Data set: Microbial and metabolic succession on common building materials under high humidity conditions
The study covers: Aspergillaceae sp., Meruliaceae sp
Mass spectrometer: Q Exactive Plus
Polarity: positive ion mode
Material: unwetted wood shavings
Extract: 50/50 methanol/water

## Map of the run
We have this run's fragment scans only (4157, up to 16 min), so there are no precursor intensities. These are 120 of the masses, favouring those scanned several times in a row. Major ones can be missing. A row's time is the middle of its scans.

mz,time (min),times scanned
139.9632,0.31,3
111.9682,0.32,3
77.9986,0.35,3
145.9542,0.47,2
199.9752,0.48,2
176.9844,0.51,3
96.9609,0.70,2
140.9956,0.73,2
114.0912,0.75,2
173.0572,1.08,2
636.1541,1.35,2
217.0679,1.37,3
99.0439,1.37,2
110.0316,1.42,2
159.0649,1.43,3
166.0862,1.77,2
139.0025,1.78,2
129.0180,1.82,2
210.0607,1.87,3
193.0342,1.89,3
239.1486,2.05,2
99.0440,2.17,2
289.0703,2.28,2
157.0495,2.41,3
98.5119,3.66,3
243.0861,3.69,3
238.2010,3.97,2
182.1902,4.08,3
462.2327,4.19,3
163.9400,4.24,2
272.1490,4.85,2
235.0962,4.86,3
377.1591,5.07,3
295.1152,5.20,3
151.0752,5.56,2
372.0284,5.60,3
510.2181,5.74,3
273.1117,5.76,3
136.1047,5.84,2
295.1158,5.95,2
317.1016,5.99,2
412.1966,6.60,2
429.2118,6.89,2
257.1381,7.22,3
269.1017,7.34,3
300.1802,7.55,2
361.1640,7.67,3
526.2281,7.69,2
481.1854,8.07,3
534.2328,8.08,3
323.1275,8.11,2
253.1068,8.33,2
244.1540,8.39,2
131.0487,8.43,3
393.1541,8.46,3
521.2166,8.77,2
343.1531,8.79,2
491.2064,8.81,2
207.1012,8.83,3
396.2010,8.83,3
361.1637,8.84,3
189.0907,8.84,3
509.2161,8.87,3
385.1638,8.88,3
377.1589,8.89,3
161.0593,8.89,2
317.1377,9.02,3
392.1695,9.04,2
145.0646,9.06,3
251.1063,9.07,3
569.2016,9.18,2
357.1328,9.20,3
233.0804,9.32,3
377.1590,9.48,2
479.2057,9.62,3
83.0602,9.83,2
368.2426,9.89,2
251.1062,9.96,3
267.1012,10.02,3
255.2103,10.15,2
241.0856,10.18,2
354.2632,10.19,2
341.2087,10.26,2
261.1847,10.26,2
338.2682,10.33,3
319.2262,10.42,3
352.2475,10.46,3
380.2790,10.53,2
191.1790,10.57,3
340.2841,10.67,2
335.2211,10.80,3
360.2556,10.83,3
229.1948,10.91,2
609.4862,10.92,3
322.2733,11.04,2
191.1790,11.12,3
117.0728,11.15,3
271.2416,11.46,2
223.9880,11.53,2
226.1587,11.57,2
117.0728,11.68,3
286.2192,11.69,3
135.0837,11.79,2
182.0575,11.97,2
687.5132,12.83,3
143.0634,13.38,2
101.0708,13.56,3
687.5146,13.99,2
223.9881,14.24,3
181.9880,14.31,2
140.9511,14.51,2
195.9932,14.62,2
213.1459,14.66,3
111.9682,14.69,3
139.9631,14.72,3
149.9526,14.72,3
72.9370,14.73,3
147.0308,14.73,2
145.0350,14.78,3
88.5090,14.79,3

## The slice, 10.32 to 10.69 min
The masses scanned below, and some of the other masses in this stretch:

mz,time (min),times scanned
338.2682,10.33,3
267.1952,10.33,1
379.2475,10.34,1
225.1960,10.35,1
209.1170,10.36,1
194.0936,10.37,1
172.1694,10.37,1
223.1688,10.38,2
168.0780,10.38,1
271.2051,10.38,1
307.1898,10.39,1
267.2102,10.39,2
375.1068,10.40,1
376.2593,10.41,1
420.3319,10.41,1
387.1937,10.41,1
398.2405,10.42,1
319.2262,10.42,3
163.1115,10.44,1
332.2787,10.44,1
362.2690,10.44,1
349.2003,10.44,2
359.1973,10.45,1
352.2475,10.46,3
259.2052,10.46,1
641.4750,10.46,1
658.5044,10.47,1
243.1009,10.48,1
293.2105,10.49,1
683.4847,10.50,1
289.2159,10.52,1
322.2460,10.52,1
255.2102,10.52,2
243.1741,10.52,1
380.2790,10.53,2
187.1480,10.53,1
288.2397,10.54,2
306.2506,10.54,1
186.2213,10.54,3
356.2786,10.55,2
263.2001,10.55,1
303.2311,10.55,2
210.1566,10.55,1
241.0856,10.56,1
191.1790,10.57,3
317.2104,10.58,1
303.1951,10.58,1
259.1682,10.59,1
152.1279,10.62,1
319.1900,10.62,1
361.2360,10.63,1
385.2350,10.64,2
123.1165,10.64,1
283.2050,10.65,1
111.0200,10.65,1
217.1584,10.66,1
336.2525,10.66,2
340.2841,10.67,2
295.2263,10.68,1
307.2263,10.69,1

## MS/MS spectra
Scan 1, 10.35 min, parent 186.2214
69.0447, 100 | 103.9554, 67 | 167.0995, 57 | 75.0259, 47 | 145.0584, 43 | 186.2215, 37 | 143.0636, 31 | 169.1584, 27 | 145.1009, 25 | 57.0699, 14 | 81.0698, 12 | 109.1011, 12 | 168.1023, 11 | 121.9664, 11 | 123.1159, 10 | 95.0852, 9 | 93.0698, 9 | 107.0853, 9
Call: Best ion formula, uncertain: C12H28N+. A better scan would help confirm this. Some main peaks are unassigned, so the spectrum may be mixed.

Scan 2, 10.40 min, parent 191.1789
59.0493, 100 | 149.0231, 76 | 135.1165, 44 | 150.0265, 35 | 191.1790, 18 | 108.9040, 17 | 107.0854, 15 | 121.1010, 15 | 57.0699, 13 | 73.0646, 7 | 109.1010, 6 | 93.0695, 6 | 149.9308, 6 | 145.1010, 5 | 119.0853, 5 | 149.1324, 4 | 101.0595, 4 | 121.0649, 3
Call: Best ion formula, uncertain: C14H23+. A better scan would help confirm this. Some main peaks are unassigned, so the spectrum may be mixed.

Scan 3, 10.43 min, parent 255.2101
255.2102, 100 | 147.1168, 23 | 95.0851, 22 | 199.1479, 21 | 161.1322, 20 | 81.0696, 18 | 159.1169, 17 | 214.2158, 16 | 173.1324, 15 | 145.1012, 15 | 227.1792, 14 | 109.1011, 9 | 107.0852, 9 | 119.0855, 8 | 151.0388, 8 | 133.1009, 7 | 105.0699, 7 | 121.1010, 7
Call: Likely formula C19H30O2 ([M+H-2H2O]+, ion C19H27+).
Fragment ions:
  m/z 255.2102 C19H27+ precursor
  m/z 227.1792 C17H23+ (loss of C2H4)
  m/z 199.1479 C15H19+ (loss of C4H8)
  m/z 173.1324 C13H17+ (loss of C6H10)
  m/z 161.1322 C12H17+ (loss of C7H10)
  m/z 159.1169 C12H15+ (loss of C7H12)
  m/z 147.1168 C11H15+
  m/z 145.1012 C11H13+
  m/z 133.1009 C10H13+
  m/z 121.1010 C9H13+
  m/z 119.0855 C9H11+
  m/z 109.1011 C8H13+
  m/z 107.0852 C8H11+
  m/z 105.0699 C8H9+
  m/z 95.0851 C7H11+
  m/z 81.0696 C6H9+
Ranked candidates for C19H30O2 [M+H-2H2O]+:
  8% CC12C=CCC1C1C(O)CC3CC(O)CCC3(C)C1CC2
  3% CC12CCC3C(CCC4CC(O)CCC43C)C1C=CC2O (in silico)
  89% other

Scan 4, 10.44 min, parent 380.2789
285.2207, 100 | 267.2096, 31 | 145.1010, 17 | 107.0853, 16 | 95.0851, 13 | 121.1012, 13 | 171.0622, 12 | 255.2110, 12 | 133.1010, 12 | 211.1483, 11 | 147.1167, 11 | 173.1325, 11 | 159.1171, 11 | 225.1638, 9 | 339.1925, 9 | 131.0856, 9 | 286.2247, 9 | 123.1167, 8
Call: Likely formula C22H34O4 ([M+NH4]+, ion C22H38NO4+). A better scan would help confirm this.
Fragment ions:
  m/z 285.2207 C20H29O+
  m/z 267.2096 C20H27+
  m/z 255.2110 C19H27+
  m/z 173.1325 C13H17+
  m/z 159.1171 C12H15+
  m/z 147.1167 C11H15+
  m/z 145.1010 C11H13+
  m/z 133.1010 C10H13+
  m/z 131.0856 C10H11+
  m/z 123.1167 C9H15+
  m/z 121.1012 C9H13+
  m/z 107.0853 C8H11+
  m/z 95.0851 C7H11+

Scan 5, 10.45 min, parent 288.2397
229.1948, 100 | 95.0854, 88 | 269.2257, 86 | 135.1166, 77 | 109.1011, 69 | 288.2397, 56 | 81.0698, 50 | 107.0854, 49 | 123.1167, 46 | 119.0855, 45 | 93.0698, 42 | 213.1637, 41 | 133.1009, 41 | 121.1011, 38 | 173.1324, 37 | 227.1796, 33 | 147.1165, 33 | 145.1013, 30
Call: Low-mass fragments fit 135.1166 C10H15+, 123.1167 C9H15+, 121.1011 C9H13+, 109.1011 C8H13+, 107.0854 C8H11+, 95.0854 C7H11+, 93.0698 C7H9+, 81.0698 C6H9+.

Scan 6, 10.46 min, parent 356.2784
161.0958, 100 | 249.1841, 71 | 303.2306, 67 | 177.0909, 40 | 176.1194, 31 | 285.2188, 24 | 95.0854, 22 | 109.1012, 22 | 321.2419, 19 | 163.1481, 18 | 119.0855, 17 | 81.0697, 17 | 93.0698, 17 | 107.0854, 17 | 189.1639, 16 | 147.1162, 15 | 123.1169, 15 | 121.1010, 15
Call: Likely formula C20H34O4 ([M+NH4]+, ion C20H38NO4+).
Fragment ions:
  m/z 321.2419 C20H33O3+ (loss of H2O + NH3)
  m/z 303.2306 C20H31O2+ (loss of 2 H2O + NH3)
  m/z 189.1639 C14H21+
  m/z 177.0909 C11H13O2+
  m/z 176.1194 C12H16O+•
  m/z 163.1481 C12H19+
  m/z 161.0958 C11H13O+
  m/z 147.1162 C11H15+
  m/z 123.1169 C9H15+
  m/z 121.1010 C9H13+
  m/z 119.0855 C9H11+
  m/z 109.1012 C8H13+
  m/z 107.0854 C8H11+
  m/z 95.0854 C7H11+
  m/z 93.0698 C7H9+
  m/z 81.0697 C6H9+
Ranked candidates for C20H34O4 [M+NH4]+:
  10% CC(CCC1(C)C(C)CCC2(CO)C(CO)=CCCC21)CC(=O)O
  90% other

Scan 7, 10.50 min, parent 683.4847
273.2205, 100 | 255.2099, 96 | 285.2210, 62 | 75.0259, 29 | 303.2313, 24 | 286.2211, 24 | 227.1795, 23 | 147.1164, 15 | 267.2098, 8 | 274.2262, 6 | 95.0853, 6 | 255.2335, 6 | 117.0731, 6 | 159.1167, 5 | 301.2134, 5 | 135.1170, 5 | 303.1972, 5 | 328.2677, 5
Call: Low-mass fragments fit 159.1167 C12H15+, 147.1164 C11H15+, 135.1170 C10H15+, 95.0853 C7H11+.

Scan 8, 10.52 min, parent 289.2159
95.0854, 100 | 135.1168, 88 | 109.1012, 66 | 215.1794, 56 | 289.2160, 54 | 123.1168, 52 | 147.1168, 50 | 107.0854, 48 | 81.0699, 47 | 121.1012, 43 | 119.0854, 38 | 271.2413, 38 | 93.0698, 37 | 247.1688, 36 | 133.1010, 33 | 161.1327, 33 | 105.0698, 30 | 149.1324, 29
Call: Ion formula C19H29O2+; adduct and structure open.
Fragment ions:
  m/z 289.2160 C19H29O2+ precursor
  m/z 247.1688 C16H23O2+ (loss of C3H6)
  m/z 215.1794 C16H23+ (loss of C3H6O2)
  m/z 161.1327 C12H17+
  m/z 149.1324 C11H17+
  m/z 147.1168 C11H15+
  m/z 135.1168 C10H15+
  m/z 133.1010 C10H13+
  m/z 123.1168 C9H15+
  m/z 121.1012 C9H13+
  m/z 119.0854 C9H11+
  m/z 109.1012 C8H13+
  m/z 107.0854 C8H11+
  m/z 105.0698 C8H9+
  m/z 95.0854 C7H11+
  m/z 93.0698 C7H9+
  m/z 81.0699 C6H9+

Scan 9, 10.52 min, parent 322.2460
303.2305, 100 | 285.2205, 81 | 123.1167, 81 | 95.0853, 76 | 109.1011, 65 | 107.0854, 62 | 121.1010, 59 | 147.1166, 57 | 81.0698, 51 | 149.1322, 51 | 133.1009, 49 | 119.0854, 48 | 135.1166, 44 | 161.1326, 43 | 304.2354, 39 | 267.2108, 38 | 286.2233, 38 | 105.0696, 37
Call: Low-mass fragments fit 123.1167 C9H15+, 121.1010 C9H13+, 119.0854 C9H11+, 109.1011 C8H13+, 107.0854 C8H11+, 105.0696 C8H9+, 95.0853 C7H11+, 81.0698 C6H9+.

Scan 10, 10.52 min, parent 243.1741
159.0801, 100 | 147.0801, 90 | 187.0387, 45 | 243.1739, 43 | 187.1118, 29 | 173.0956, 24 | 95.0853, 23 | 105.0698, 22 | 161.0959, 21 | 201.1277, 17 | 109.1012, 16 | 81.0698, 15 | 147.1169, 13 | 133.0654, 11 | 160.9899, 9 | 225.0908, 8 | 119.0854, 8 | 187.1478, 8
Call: Ion formula C17H23O+; adduct and structure open.
Fragment ions:
  m/z 243.1739 C17H23O+ precursor
  m/z 201.1277 C14H17O+ (loss of C3H6)
  m/z 187.1478 C14H19+ (loss of C3H4O)
  m/z 187.1118 C13H15O+ (loss of C4H8)
  m/z 173.0956 C12H13O+ (loss of C5H10)
  m/z 161.0959 C11H13O+ (loss of C6H10)
  m/z 159.0801 C11H11O+ (loss of C6H12)
  m/z 147.1169 C11H15+ (loss of C6H8O)
  m/z 147.0801 C10H11O+ (loss of C7H12)
  m/z 133.0654 C9H9O+
  m/z 119.0854 C9H11+
  m/z 109.1012 C8H13+
  m/z 105.0698 C8H9+
  m/z 95.0853 C7H11+
  m/z 81.0698 C6H9+

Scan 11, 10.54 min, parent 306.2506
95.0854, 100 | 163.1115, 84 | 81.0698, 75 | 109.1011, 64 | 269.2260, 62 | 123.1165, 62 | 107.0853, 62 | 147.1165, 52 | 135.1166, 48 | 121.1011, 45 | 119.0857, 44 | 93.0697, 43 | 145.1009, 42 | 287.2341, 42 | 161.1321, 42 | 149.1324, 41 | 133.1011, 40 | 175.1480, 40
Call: Low-mass fragments fit 123.1165 C9H15+, 109.1011 C8H13+, 95.0854 C7H11+, 93.0697 C7H9+, 81.0698 C6H9+.

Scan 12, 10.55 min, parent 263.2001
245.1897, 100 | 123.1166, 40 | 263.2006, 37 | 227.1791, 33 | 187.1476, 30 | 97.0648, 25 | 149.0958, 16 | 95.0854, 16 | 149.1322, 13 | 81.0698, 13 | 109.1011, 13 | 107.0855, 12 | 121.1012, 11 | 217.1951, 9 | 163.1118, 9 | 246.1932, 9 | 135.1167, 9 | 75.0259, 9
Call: Ion formula C17H27O2+; adduct and structure open.
Fragment ions:
  m/z 263.2006 C17H27O2+ precursor
  m/z 245.1897 C17H25O+ (loss of H2O)
  m/z 227.1791 C17H23+ (loss of 2 H2O)
  m/z 217.1951 C16H25+ (loss of CH2O2)
  m/z 187.1476 C14H19+ (loss of C3H8O2)
  m/z 163.1118 C11H15O+
  m/z 149.1322 C11H17+
  m/z 149.0958 C10H13O+
  m/z 135.1167 C10H15+
  m/z 123.1166 C9H15+
  m/z 121.1012 C9H13+
  m/z 109.1011 C8H13+
  m/z 107.0855 C8H11+
  m/z 97.0648 C6H9O+
  m/z 95.0854 C7H11+
  m/z 81.0698 C6H9+

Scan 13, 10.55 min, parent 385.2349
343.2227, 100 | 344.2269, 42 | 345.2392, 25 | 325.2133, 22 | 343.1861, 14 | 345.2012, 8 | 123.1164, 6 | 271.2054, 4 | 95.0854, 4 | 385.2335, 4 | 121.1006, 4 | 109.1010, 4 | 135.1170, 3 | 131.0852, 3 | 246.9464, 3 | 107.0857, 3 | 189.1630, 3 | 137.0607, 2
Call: Likely formula C22H34O4 ([M+Na]+, ion C22H34NaO4+).
Fragment ions:
  m/z 385.2335 C22H34NaO4+ precursor
  m/z 343.2227 C20H32NaO3+ (loss of C2H2O)
  m/z 325.2133 C20H30NaO2+ (loss of C2H4O2)
  m/z 271.2054 C19H27O+
  m/z 123.1164 C9H15+
  m/z 121.1006 C9H13+
  m/z 95.0854 C7H11+

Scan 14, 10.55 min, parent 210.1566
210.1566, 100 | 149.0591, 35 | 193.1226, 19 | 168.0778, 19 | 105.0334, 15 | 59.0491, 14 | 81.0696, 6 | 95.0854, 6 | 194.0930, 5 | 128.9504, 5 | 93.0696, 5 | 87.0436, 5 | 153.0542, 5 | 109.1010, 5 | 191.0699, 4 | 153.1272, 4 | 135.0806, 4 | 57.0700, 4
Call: Best ion formula, uncertain: C13H21O2+. The selected precursor is its M+1 isotope peak.

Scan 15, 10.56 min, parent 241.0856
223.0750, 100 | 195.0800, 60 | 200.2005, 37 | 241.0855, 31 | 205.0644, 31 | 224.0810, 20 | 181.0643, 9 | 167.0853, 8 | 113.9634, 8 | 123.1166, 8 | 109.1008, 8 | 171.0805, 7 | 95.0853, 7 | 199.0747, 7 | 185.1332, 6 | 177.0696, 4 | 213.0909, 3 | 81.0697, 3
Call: Likely formula C15H12O3 ([M+H]+, ion C15H13O3+).
Fragment ions:
  m/z 241.0855 C15H13O3+ precursor
  m/z 223.0750 C15H11O2+ (loss of H2O)
  m/z 205.0644 C15H9O+ (loss of 2 H2O)
  m/z 199.0747 C13H11O2+ (loss of C2H2O)
  m/z 195.0800 C14H11O+ (loss of CH2O2)
  m/z 181.0643 C13H9O+ (loss of C2H4O2)
  m/z 171.0805 C12H11O+ (loss of C3H2O2)
  m/z 167.0853 C13H11+ (loss of C2H2O3)
Ranked candidates for C15H12O3 [M+H]+:
  27% Xyloidone, CC1(C)C=CC2=C(O1)C(=O)c1ccccc1C2=O
  8% CC=CC1CC2=C(O1)C(=O)c1ccccc1C2=O
  5% CC1(C)C=CC2=C(O1)c1ccccc1C(=O)C2=O
  4% CC12CC3=C(CC1O2)C(=O)c1ccccc1C3=O
  3% C=C(C)C1(C)OC2=C1C(=O)c1ccccc1C2=O (in silico)
  53% other

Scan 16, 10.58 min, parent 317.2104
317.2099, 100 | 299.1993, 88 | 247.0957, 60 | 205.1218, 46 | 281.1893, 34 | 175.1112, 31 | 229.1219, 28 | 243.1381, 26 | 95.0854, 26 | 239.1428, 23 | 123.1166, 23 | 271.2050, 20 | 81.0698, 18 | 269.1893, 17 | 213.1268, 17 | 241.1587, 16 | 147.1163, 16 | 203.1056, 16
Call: Ion formula C20H29O3+; adduct and structure open.
Fragment ions:
  m/z 317.2099 C20H29O3+ precursor
  m/z 299.1993 C20H27O2+ (loss of H2O)
  m/z 281.1893 C20H25O+ (loss of 2 H2O)
  m/z 271.2050 C19H27O+ (loss of CH2O2)
  m/z 269.1893 C19H25O+ (loss of CH4O2)
  m/z 243.1381 C16H19O2+ (loss of C4H10O)
  m/z 241.1587 C17H21O+ (loss of C3H8O2)
  m/z 239.1428 C17H19O+
  m/z 229.1219 C15H17O2+ (loss of C5H12O)
  m/z 213.1268 C15H17O+
  m/z 205.1218 C13H17O2+
  m/z 203.1056 C13H15O2+
  m/z 175.1112 C12H15O+
  m/z 147.1163 C11H15+
  m/z 123.1166 C9H15+
  m/z 95.0854 C7H11+
  m/z 81.0698 C6H9+

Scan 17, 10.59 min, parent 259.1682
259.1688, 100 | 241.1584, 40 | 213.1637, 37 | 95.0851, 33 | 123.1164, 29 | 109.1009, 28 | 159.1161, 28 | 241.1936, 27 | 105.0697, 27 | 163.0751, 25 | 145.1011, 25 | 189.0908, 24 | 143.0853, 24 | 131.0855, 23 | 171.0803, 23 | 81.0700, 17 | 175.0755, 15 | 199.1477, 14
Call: Ion formula C17H23O2+; adduct and structure open.
Fragment ions:
  m/z 259.1688 C17H23O2+ precursor
  m/z 241.1584 C17H21O+ (loss of H2O)
  m/z 213.1637 C16H21+ (loss of CH2O2)
  m/z 199.1477 C15H19+ (loss of C2H4O2)
  m/z 189.0908 C12H13O2+ (loss of C5H10)
  m/z 175.0755 C11H11O2+ (loss of C6H12)
  m/z 171.0803 C12H11O+ (loss of C5H12O)
  m/z 163.0751 C10H11O2+ (loss of C7H12)
  m/z 159.1161 C12H15+
  m/z 145.1011 C11H13+
  m/z 143.0853 C11H11+
  m/z 131.0855 C10H11+
  m/z 123.1164 C9H15+
  m/z 109.1009 C8H13+
  m/z 105.0697 C8H9+
  m/z 95.0851 C7H11+
  m/z 81.0700 C6H9+

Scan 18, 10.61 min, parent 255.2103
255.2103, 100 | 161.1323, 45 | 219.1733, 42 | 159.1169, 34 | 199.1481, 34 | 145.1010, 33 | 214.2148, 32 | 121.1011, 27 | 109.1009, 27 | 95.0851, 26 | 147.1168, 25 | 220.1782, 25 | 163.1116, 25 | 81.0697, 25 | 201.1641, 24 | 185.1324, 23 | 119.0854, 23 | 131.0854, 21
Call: Best ion formula, uncertain: C19H27+.
Fragment ions:
  m/z 255.2103 C19H27+ precursor
  m/z 201.1641 C15H21+ (loss of C4H6)
  m/z 199.1481 C15H19+ (loss of C4H8)
  m/z 185.1324 C14H17+ (loss of C5H10)
  m/z 161.1323 C12H17+ (loss of C7H10)
  m/z 159.1169 C12H15+ (loss of C7H12)
  m/z 147.1168 C11H15+
  m/z 145.1010 C11H13+
  m/z 131.0854 C10H11+
  m/z 121.1011 C9H13+
  m/z 119.0854 C9H11+
  m/z 109.1009 C8H13+
  m/z 95.0851 C7H11+
  m/z 81.0697 C6H9+

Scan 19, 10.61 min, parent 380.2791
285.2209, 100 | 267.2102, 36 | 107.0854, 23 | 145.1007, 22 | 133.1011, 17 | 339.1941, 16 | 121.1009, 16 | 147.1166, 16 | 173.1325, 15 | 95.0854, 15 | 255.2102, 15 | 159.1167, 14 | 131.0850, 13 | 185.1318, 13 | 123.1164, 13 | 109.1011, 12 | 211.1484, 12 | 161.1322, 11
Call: Likely formula C22H34O4 ([M+NH4]+, ion C22H38NO4+).
Fragment ions:
  m/z 285.2209 C20H29O+
  m/z 267.2102 C20H27+
  m/z 255.2102 C19H27+
  m/z 185.1318 C14H17+
  m/z 173.1325 C13H17+
  m/z 161.1322 C12H17+
  m/z 159.1167 C12H15+
  m/z 147.1166 C11H15+
  m/z 145.1007 C11H13+
  m/z 133.1011 C10H13+
  m/z 131.0850 C10H11+
  m/z 123.1164 C9H15+
  m/z 121.1009 C9H13+
  m/z 109.1011 C8H13+
  m/z 107.0854 C8H11+
  m/z 95.0854 C7H11+

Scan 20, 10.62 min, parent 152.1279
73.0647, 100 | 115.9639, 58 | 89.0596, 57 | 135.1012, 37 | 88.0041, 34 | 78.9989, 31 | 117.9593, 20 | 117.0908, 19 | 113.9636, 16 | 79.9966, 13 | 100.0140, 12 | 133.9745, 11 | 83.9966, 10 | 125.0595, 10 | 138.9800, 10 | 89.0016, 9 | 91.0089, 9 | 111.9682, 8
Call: Tentatively 2-(2-Ethoxyethoxy)ethanol, CCOCCOCCO (C6H14O3, [M+NH4]+). Some main peaks are unassigned, so the spectrum may be mixed.

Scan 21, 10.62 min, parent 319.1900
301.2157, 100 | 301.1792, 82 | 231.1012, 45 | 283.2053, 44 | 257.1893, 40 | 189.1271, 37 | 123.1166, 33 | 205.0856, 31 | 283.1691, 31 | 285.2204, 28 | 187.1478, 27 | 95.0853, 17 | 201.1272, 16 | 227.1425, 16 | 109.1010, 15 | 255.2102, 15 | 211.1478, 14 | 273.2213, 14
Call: Likely formula C19H26O4 ([M+H]+, ion C19H27O4+).
Fragment ions:
  m/z 301.1792 C19H25O3+ (loss of H2O)
  m/z 283.1691 C19H23O2+ (loss of 2 H2O)
  m/z 257.1893 C18H25O+ (loss of CH2O3)
  m/z 231.1012 C14H15O3+ (loss of C5H12O)
  m/z 227.1425 C16H19O+ (loss of C3H8O3)
  m/z 211.1478 C16H19+
  m/z 205.0856 C12H13O3+
  m/z 201.1272 C14H17O+
  m/z 189.1271 C13H17O+
  m/z 187.1478 C14H19+
  m/z 123.1166 C9H15+
  m/z 109.1010 C8H13+
  m/z 95.0853 C7H11+

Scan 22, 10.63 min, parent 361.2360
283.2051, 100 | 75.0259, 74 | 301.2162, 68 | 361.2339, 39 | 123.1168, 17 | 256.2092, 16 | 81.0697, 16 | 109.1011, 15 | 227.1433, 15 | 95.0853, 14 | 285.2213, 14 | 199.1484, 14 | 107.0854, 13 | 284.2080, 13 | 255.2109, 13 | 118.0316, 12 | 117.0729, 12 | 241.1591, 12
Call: Likely formula C22H32O4 ([M+H]+, ion C22H33O4+).
Fragment ions:
  m/z 361.2339 C22H33O4+ precursor
  m/z 301.2162 C20H29O2+ (loss of C2H4O2)
  m/z 285.2213 C20H29O+ (loss of C2H4O3)
  m/z 283.2051 C20H27O+ (loss of C2H6O3)
  m/z 255.2109 C19H27+
  m/z 241.1591 C17H21O+
  m/z 227.1433 C16H19O+
  m/z 199.1484 C15H19+
  m/z 123.1168 C9H15+
  m/z 109.1011 C8H13+
  m/z 107.0854 C8H11+
  m/z 95.0853 C7H11+
  m/z 81.0697 C6H9+

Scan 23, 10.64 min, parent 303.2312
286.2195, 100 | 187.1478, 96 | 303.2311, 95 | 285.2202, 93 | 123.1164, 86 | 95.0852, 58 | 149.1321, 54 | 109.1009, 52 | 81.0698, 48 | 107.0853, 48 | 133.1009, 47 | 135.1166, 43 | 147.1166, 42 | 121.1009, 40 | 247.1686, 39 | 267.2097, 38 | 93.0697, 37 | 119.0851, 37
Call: Ion formula C20H31O2+; adduct and structure open.
Fragment ions:
  m/z 303.2311 C20H31O2+ precursor
  m/z 285.2202 C20H29O+ (loss of H2O)
  m/z 267.2097 C20H27+ (loss of 2 H2O)
  m/z 247.1686 C16H23O2+ (loss of C4H8)
  m/z 187.1478 C14H19+
  m/z 149.1321 C11H17+
  m/z 147.1166 C11H15+
  m/z 135.1166 C10H15+
  m/z 133.1009 C10H13+
  m/z 123.1164 C9H15+
  m/z 121.1009 C9H13+
  m/z 119.0851 C9H11+
  m/z 109.1009 C8H13+
  m/z 107.0853 C8H11+
  m/z 95.0852 C7H11+
  m/z 93.0697 C7H9+
  m/z 81.0698 C6H9+
Ranked candidates for C20H30O2 [M+H]+:
  5% CC1(C)CCCC2(C)C1CCC13CC(CCC12)C1(CO1)C3=O
  3% C=CC1(C)C=C2CCC3C(C)(C(=O)O)CCCC3(C)C2CC1
  3% C=C1C2CCC3C4(C=O)CCCC(C)(C)C4CCC3(C2)C1O
  89% other

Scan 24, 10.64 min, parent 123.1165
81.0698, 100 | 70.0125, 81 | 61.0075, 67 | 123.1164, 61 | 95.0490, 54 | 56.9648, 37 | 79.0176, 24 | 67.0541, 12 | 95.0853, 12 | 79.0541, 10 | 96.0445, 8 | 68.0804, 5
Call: Ion formula C9H15+; adduct and structure open. A better scan would help confirm this.

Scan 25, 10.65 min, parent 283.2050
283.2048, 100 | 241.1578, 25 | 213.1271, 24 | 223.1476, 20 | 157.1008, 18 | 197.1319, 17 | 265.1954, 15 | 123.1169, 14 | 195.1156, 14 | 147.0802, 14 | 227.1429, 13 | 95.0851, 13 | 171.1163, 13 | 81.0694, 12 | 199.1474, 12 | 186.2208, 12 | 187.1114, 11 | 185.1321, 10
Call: Ion formula C20H27O+; adduct and structure open.
Fragment ions:
  m/z 283.2048 C20H27O+ precursor
  m/z 265.1954 C20H25+ (loss of H2O)
  m/z 241.1578 C17H21O+ (loss of C3H6)
  m/z 227.1429 C16H19O+ (loss of C4H8)
  m/z 223.1476 C17H19+ (loss of C3H8O)
  m/z 213.1271 C15H17O+ (loss of C5H10)
  m/z 199.1474 C15H19+ (loss of C5H8O)
  m/z 197.1319 C15H17+ (loss of C5H10O)
  m/z 195.1156 C15H15+ (loss of C5H12O)
  m/z 187.1114 C13H15O+ (loss of C7H12)
  m/z 185.1321 C14H17+ (loss of C6H10O)
  m/z 171.1163 C13H15+
  m/z 157.1008 C12H13+
  m/z 147.0802 C10H11O+
  m/z 123.1169 C9H15+
  m/z 95.0851 C7H11+
  m/z 81.0694 C6H9+

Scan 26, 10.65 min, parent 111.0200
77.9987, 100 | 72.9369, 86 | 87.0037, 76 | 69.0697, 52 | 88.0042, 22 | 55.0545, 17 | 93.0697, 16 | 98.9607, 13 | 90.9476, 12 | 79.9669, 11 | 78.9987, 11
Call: Not annotated.

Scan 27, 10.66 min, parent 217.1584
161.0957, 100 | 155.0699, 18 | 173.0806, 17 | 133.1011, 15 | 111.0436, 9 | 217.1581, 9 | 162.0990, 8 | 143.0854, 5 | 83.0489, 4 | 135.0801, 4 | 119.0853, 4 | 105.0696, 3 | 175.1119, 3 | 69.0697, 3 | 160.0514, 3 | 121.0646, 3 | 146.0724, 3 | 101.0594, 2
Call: Ion formula C15H21O+; adduct and structure open.
Fragment ions:
  m/z 217.1581 C15H21O+ precursor
  m/z 161.0957 C11H13O+ (loss of C4H8)
  m/z 143.0854 C11H11+ (loss of C4H10O)
  m/z 133.1011 C10H13+ (loss of C5H8O)
  m/z 83.0489 C5H7O+

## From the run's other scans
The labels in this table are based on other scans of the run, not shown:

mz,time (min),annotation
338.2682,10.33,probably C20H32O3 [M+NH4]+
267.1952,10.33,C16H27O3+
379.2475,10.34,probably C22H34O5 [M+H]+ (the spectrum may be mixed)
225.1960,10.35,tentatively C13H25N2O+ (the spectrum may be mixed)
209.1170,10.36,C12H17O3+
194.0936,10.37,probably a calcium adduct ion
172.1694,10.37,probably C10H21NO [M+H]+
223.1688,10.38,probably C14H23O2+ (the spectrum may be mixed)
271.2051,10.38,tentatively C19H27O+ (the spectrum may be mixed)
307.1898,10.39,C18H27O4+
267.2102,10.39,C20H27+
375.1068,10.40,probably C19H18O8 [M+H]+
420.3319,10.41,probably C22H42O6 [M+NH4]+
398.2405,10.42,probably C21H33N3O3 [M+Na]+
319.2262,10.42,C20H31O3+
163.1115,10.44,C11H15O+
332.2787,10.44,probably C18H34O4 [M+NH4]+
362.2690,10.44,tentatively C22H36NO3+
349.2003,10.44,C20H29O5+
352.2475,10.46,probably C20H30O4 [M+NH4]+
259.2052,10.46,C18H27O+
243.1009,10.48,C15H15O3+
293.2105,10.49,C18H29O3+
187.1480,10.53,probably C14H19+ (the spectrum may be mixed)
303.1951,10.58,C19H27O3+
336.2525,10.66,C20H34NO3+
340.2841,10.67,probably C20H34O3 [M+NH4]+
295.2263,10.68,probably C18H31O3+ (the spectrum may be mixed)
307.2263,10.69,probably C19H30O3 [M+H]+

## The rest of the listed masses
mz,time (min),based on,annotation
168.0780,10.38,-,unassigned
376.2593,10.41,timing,probably [M+H]+ of the molecule that gives 398.2405 (C21H33N3O3)
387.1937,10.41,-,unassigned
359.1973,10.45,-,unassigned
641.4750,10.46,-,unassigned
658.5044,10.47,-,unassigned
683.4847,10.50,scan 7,unassigned
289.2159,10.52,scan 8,C19H29O2+
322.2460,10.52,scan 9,unassigned
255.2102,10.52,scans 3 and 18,probably C19H30O2 [M+H-2H2O]+
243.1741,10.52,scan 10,C17H23O+
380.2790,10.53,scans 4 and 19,probably C22H34O4 [M+NH4]+
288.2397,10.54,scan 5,unassigned
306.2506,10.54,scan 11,unassigned
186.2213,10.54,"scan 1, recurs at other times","tentatively C12H28N+ (the spectrum may be mixed) (perhaps background, or a peak's tail)"
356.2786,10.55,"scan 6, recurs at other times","probably C20H34O4 [M+NH4]+ (perhaps background, or a peak's tail)"
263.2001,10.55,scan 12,C17H27O2+
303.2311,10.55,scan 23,C20H31O2+
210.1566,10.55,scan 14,perhaps an isotope peak of C13H21O2+
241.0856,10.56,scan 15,probably C15H12O3 [M+H]+
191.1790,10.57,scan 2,tentatively C14H23+ (the spectrum may be mixed)
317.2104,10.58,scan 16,C20H29O3+
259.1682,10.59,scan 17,C17H23O2+
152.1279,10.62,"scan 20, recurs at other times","tentatively 2-(2-Ethoxyethoxy)ethanol, C6H14O3 [M+NH4]+ (the spectrum may be mixed), usually a lab contaminant (perhaps background, or a peak's tail)"
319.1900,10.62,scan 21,probably C19H26O4 [M+H]+
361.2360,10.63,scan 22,probably C22H32O4 [M+H]+
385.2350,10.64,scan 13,probably C22H34O4 [M+Na]+
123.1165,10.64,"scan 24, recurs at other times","probably C9H15+ (perhaps background, or a peak's tail)"
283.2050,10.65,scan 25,C20H27O+
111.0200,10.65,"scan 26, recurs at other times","unassigned (perhaps background, or a peak's tail)"
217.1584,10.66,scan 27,C15H21O+

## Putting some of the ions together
- At 10.42 min, 2 masses probably come from one molecule, C21H33N3O3: 398.2405 [M+Na]+ and 376.2593 [M+H]+.